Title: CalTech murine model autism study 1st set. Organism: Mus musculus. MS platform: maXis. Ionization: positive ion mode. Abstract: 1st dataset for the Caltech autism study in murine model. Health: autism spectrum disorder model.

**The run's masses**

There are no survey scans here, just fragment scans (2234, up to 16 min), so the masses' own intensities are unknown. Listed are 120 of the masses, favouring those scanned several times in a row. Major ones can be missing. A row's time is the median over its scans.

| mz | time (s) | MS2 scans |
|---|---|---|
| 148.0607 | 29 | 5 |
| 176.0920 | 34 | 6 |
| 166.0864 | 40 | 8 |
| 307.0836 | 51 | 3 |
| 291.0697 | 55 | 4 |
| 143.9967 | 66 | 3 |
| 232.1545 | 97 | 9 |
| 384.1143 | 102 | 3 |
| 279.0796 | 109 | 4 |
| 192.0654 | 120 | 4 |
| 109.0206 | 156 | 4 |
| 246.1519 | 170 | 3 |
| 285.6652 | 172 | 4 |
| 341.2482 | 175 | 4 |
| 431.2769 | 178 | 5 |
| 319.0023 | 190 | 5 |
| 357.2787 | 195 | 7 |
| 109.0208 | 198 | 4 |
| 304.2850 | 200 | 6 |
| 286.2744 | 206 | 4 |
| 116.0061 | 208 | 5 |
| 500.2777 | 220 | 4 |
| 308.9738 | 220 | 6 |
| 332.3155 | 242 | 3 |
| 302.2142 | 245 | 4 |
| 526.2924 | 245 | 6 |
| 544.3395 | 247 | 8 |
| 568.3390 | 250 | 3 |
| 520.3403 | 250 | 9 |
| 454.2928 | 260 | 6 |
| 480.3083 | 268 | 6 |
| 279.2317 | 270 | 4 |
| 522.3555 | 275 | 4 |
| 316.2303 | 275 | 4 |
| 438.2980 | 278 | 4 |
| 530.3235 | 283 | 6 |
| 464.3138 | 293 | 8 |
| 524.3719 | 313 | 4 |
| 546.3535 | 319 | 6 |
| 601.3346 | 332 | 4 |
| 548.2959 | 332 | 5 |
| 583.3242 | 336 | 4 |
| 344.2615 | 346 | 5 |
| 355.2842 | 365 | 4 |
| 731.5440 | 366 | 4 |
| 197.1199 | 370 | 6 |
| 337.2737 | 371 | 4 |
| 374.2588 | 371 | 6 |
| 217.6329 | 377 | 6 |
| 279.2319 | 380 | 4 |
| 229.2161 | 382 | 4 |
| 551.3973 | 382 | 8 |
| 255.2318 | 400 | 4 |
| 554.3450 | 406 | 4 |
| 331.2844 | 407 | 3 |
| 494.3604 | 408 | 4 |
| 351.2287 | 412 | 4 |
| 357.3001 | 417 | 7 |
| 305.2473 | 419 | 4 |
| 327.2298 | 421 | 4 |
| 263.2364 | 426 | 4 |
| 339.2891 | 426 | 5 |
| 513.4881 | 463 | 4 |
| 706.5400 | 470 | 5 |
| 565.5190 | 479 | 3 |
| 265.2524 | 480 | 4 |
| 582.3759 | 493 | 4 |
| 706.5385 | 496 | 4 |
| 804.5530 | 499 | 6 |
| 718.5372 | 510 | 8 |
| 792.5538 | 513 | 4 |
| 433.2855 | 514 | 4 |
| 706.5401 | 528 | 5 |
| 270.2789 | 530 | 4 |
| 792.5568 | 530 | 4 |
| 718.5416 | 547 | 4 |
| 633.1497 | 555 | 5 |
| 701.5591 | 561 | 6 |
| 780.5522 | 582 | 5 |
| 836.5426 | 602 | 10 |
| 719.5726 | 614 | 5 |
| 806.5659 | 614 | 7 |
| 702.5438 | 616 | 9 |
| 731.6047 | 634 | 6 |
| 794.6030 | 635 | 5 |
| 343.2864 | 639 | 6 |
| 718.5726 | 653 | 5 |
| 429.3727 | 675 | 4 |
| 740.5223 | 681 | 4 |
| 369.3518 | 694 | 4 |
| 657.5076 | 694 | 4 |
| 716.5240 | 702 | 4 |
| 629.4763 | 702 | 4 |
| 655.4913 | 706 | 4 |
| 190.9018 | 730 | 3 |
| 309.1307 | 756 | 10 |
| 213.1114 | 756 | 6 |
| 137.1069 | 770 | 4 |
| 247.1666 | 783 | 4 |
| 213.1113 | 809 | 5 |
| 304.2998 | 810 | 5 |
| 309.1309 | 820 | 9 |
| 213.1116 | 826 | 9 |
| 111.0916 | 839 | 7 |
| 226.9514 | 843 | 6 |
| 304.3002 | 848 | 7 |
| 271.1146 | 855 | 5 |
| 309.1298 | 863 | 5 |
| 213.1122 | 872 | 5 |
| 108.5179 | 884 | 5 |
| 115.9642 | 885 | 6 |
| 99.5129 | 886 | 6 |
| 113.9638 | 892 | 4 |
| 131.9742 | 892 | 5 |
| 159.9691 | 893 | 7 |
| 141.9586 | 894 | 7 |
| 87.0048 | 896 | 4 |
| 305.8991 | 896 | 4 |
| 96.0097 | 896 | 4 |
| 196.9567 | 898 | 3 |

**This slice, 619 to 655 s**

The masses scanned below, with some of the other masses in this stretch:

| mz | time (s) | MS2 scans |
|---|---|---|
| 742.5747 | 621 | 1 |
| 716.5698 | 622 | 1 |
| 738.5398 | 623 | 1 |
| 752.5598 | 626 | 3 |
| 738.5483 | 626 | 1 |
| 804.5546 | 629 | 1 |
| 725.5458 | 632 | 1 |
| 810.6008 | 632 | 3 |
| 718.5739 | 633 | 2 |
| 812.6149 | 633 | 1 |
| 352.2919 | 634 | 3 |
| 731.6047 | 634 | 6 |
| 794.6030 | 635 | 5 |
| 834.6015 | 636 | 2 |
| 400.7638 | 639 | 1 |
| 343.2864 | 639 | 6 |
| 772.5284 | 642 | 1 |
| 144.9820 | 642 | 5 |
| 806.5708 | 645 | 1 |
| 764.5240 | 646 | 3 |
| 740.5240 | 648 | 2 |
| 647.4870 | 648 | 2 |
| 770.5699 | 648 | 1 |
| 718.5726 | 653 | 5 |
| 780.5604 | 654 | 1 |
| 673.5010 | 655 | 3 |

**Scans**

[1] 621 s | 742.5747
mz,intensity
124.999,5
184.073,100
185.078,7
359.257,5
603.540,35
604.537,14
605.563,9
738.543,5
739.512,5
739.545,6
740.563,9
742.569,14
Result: [M+H]+ of PC O-34:3, C42H80NO7P (rule-based lipid annotation).
Peak assignments: m/z 184.073 C5H15NO4P+; m/z 359.257 C23H35O3+; m/z 605.563 C36H78O4P+ (loss of C6H3NO3)

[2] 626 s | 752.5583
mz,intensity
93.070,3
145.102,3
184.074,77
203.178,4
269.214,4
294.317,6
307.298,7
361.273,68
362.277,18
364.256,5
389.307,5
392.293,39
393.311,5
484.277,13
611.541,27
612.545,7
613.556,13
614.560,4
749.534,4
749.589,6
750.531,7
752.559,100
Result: Composition C43H79NO7P+; not identified further. (p = 1.00).
Peak assignments: m/z 93.070 C7H9+; m/z 145.102 C11H13+; m/z 184.074 C5H15NO4P+; m/z 294.317 C20H40N+; m/z 307.298 C21H39O+; m/z 361.273 C23H37O3+; m/z 389.307 C25H41O3+; m/z 392.293 C20H43NO4P+; m/z 393.311 C21H46O4P+; m/z 611.541 C41H71O3+ (loss of C2H8NO4P); m/z 613.556 C41H73O3+ (loss of C2H6NO4P); m/z 752.559 C43H79NO7P+ precursor

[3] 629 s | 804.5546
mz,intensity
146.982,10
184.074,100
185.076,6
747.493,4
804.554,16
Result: [M+H]+ of PC 38:7, C46H78NO8P. (p = 0.95).
Peak assignments: m/z 184.074 C5H15NO4P+; m/z 747.493 C43H72O8P+ (loss of C3H7N); m/z 804.554 C46H79NO8P+ precursor

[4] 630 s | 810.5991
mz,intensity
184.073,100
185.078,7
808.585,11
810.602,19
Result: Likely formula C46H84NO8P ([M+H]+, ion C46H85NO8P+). (p = 0.98).
Peak assignments: m/z 184.073 C5H15NO4P+; m/z 810.602 C46H85NO8P+ precursor

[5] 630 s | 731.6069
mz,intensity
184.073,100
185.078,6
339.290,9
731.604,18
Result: Lipid: SM 36:1;O2 (C41H83N2O6P, [M+H]+).
Peak assignments: m/z 184.073 C5H15NO4P+; m/z 339.290 C21H39O3+; m/z 731.604 C41H84N2O6P+ precursor

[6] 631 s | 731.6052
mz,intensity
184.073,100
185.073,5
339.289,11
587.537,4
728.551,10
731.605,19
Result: Level 3: SM 36:1;O2 | C41H83N2O6P | [M+H]+. Only the total of carbons and double bonds is known.
Peak assignments: m/z 184.073 C5H15NO4P+; m/z 339.289 C21H39O3+; m/z 731.605 C41H84N2O6P+ precursor

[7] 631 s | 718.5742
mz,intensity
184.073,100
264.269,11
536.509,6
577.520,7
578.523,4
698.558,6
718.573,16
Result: Lipid: PC O-32:1 (C40H80NO7P, [M+H]+). Only the total of carbons and double bonds is known.
Peak assignments: m/z 184.073 C5H15NO4P+; m/z 264.269 C18H34N+; m/z 577.520 C37H69O4+; m/z 718.573 C40H81NO7P+ precursor

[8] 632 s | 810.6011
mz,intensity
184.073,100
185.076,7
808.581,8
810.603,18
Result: Likely formula C46H84NO8P ([M+H]+, ion C46H85NO8P+). (p = 0.94). Class: Glycerophospholipids.
Peak assignments: m/z 184.073 C5H15NO4P+; m/z 810.603 C46H85NO8P+ precursor

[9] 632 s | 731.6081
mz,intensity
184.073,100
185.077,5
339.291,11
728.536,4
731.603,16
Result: Fragments are those of a sphingomyelin. Mass fits SM 36:1;O2, C41H83N2O6P, as [M+H]+. Only the total of carbons and double bonds is known.
Peak assignments: m/z 184.073 C5H15NO4P+; m/z 731.603 C41H84N2O6P+ precursor

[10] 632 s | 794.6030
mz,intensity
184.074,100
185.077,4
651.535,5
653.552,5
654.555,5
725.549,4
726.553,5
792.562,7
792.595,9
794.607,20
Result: Level 3: PC O-38:5 | C46H84NO7P | [M+H]+. Sum composition; the individual chains are not resolved.
Peak assignments: m/z 184.074 C5H15NO4P+; m/z 725.549 C42H78O7P+ (loss of C4H7N); m/z 794.607 C46H85NO7P+ precursor

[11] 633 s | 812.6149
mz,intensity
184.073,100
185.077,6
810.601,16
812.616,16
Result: [M+H]+ of PC 38:3, C46H86NO8P (rule-based lipid annotation). Sum composition; the individual chains are not resolved.
Peak assignments: m/z 184.073 C5H15NO4P+; m/z 812.616 C46H87NO8P+ precursor

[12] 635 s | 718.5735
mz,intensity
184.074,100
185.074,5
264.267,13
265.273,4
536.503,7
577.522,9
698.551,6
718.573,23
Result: ether phosphatidylcholine; PC O-32:1; C40H80NO7P; [M+H]+.
Peak assignments: m/z 184.074 C5H15NO4P+; m/z 536.503 C34H66NO3+ (loss of C6H15O4P); m/z 577.522 C37H69O4+; m/z 718.573 C40H81NO7P+ precursor

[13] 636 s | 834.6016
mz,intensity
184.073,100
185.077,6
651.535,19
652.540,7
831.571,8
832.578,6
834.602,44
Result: Elutes with scan 11, and the two masses fit one molecule, C46H86NO8P, as [M+H]+ there and [M+Na]+ here. Going by this scan only: Fragments are those of a phosphatidylcholine. Mass fits PC 40:6, C48H84NO8P, as [M+H]+.
Peak assignments: m/z 184.073 C5H15NO4P+; m/z 834.602 C48H85NO8P+ precursor

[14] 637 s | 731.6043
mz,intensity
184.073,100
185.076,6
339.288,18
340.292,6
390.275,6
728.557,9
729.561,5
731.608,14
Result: [M+H]+ of SM 36:1;O2, C41H83N2O6P (rule-based lipid annotation). Only the total of carbons and double bonds is known.
Peak assignments: m/z 184.073 C5H15NO4P+; m/z 390.275 C20H41NO4P+; m/z 731.608 C41H84N2O6P+ precursor

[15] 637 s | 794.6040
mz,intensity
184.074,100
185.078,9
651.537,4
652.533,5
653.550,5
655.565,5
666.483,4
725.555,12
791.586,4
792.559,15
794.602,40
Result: Level 3: PC O-38:5 | C46H84NO7P | [M+H]+.
Peak assignments: m/z 184.074 C5H15NO4P+; m/z 655.565 C43H75O4+ (loss of C3H10NO3P); m/z 666.483 C38H69NO6P+ (loss of C8H16O); m/z 725.555 C45H76NO4P+•; m/z 794.602 C46H85NO7P+ precursor

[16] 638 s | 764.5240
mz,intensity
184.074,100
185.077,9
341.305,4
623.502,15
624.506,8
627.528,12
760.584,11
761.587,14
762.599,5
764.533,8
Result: Composition C43H75NO8P+; not identified further. (p = 0.99).
Peak assignments: m/z 184.074 C5H15NO4P+; m/z 341.305 C21H41O3+

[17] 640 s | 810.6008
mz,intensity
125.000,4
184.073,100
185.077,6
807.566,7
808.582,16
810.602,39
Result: Likely formula C46H84NO8P ([M+H]+, ion C46H85NO8P+). (p = 0.94).
Peak assignments: m/z 125.000 C2H6O4P+; m/z 184.073 C5H15NO4P+; m/z 810.602 C46H85NO8P+ precursor

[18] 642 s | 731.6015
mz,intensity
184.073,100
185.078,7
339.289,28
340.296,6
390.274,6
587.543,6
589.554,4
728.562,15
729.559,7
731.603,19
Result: SM 36:1;O2, C41H83N2O6P, [M+H]+; sphingomyelin by its class-specific fragments. Only the total of carbons and double bonds is known.
Peak assignments: m/z 184.073 C5H15NO4P+; m/z 339.289 C21H39O3+; m/z 731.603 C41H84N2O6P+ precursor

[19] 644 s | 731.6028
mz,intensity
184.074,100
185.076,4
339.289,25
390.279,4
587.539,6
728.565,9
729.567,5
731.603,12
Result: [M+H]+ of SM 36:1;O2, C41H83N2O6P (rule-based lipid annotation). Sum composition; the individual chains are not resolved.
Peak assignments: m/z 184.074 C5H15NO4P+; m/z 339.289 C21H39O3+; m/z 731.603 C41H84N2O6P+ precursor

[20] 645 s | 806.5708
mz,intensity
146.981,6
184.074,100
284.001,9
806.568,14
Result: Likely formula C46H80NO8P ([M+H]+, ion C46H81NO8P+). (p = 0.90). Class: Glycerophospholipids.
Peak assignments: m/z 184.074 C5H15NO4P+; m/z 806.568 C46H81NO8P+ precursor

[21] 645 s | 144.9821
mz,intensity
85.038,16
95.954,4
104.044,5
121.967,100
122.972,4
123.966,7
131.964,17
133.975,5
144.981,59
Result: Reads as inorganic or metal-containing ion. (p = 0.80)

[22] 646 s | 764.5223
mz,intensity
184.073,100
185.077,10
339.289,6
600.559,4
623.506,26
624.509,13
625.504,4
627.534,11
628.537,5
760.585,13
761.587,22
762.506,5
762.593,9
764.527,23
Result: Composition C43H75NO8P+; not identified further. (p = 0.99). Class: Glycerophospholipids.
Peak assignments: m/z 184.073 C5H15NO4P+; m/z 339.289 C21H39O3+; m/z 623.506 C41H67O4+ (loss of C2H8NO4P); m/z 627.534 C41H71O4+ (loss of C2H4NO4P); m/z 764.527 C43H75NO8P+ precursor

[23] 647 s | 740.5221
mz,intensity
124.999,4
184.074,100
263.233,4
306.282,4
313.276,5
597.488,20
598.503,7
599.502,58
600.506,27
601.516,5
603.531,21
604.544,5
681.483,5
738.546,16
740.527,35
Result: Composition C41H75NO8P+; not identified further. (p = 0.95).
Peak assignments: m/z 124.999 C2H6O4P+; m/z 184.074 C5H15NO4P+; m/z 599.502 C39H67O4+ (loss of C2H8NO4P); m/z 681.483 C39H70O7P+ (loss of C2H5NO); m/z 740.527 C41H75NO8P+ precursor

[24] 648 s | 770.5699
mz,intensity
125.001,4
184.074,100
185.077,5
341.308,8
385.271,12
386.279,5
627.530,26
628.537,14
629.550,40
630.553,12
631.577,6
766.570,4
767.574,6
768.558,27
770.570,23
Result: Composition C43H81NO8P+; not identified further. (p = 0.95).
Peak assignments: m/z 184.074 C5H15NO4P+; m/z 385.271 C18H42O6P+; m/z 629.550 C41H73O4+ (loss of C2H8NO4P); m/z 770.570 C43H81NO8P+ precursor

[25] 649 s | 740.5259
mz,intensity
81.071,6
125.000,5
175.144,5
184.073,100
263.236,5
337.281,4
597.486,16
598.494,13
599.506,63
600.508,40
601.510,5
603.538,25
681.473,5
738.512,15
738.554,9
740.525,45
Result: Composition C41H75NO8P+; not identified further. (p = 0.95). Class: Glycerophospholipids.
Peak assignments: m/z 81.071 C6H9+; m/z 125.000 C2H6O4P+; m/z 184.073 C5H15NO4P+; m/z 263.236 C18H31O+; m/z 598.494 C35H69NO4P+ (loss of C6H6O4); m/z 599.506 C39H67O4+ (loss of C2H8NO4P); m/z 603.538 C39H71O4+ (loss of C2H4NO4P); m/z 740.525 C41H75NO8P+ precursor

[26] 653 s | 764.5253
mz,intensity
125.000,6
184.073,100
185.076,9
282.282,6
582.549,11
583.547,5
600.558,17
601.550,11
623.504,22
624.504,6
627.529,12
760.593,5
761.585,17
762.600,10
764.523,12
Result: Composition C43H75NO8P+; not identified further. (p = 0.99).
Peak assignments: m/z 125.000 C2H6O4P+; m/z 184.073 C5H15NO4P+; m/z 583.547 C40H71O2+ (loss of C3H4NO6P); m/z 623.504 C41H67O4+ (loss of C2H8NO4P); m/z 764.523 C43H75NO8P+ precursor

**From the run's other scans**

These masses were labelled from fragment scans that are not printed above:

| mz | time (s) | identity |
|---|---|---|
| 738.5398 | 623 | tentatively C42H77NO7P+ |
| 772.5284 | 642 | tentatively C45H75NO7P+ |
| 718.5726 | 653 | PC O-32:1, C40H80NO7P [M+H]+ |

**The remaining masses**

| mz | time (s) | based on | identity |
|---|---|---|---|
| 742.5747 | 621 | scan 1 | PC O-34:3, C42H80NO7P [M+H]+ |
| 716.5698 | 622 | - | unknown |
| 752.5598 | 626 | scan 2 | C43H79NO7P+ |
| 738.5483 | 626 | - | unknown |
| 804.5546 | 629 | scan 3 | PC 38:7, C46H78NO8P [M+H]+ |
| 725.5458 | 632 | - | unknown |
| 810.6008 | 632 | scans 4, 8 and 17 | probably C46H84NO8P [M+H]+ |
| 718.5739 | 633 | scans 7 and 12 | PC O-32:1, C40H80NO7P [M+H]+ |
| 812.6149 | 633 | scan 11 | PC 38:3, C46H86NO8P [M+H]+ |
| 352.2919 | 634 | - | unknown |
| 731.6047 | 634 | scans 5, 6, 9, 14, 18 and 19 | SM 36:1;O2, C41H83N2O6P [M+H]+ |
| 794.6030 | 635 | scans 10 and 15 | PC O-38:5, C46H84NO7P [M+H]+ |
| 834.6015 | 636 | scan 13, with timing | PC 40:6, C48H84NO8P [M+H]+, though it may just be [M+Na]+ of the molecule that gives 812.6149 (PC 38:3) |
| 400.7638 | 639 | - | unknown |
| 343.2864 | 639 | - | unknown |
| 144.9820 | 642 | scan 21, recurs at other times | probably an inorganic or metal-containing ion (perhaps background, or a peak's tail) |
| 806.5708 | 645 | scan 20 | probably C46H80NO8P [M+H]+ |
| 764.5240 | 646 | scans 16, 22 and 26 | C43H75NO8P+ |
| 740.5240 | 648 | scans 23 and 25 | C41H75NO8P+ |
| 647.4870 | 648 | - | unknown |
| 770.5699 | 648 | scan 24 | C43H81NO8P+ |
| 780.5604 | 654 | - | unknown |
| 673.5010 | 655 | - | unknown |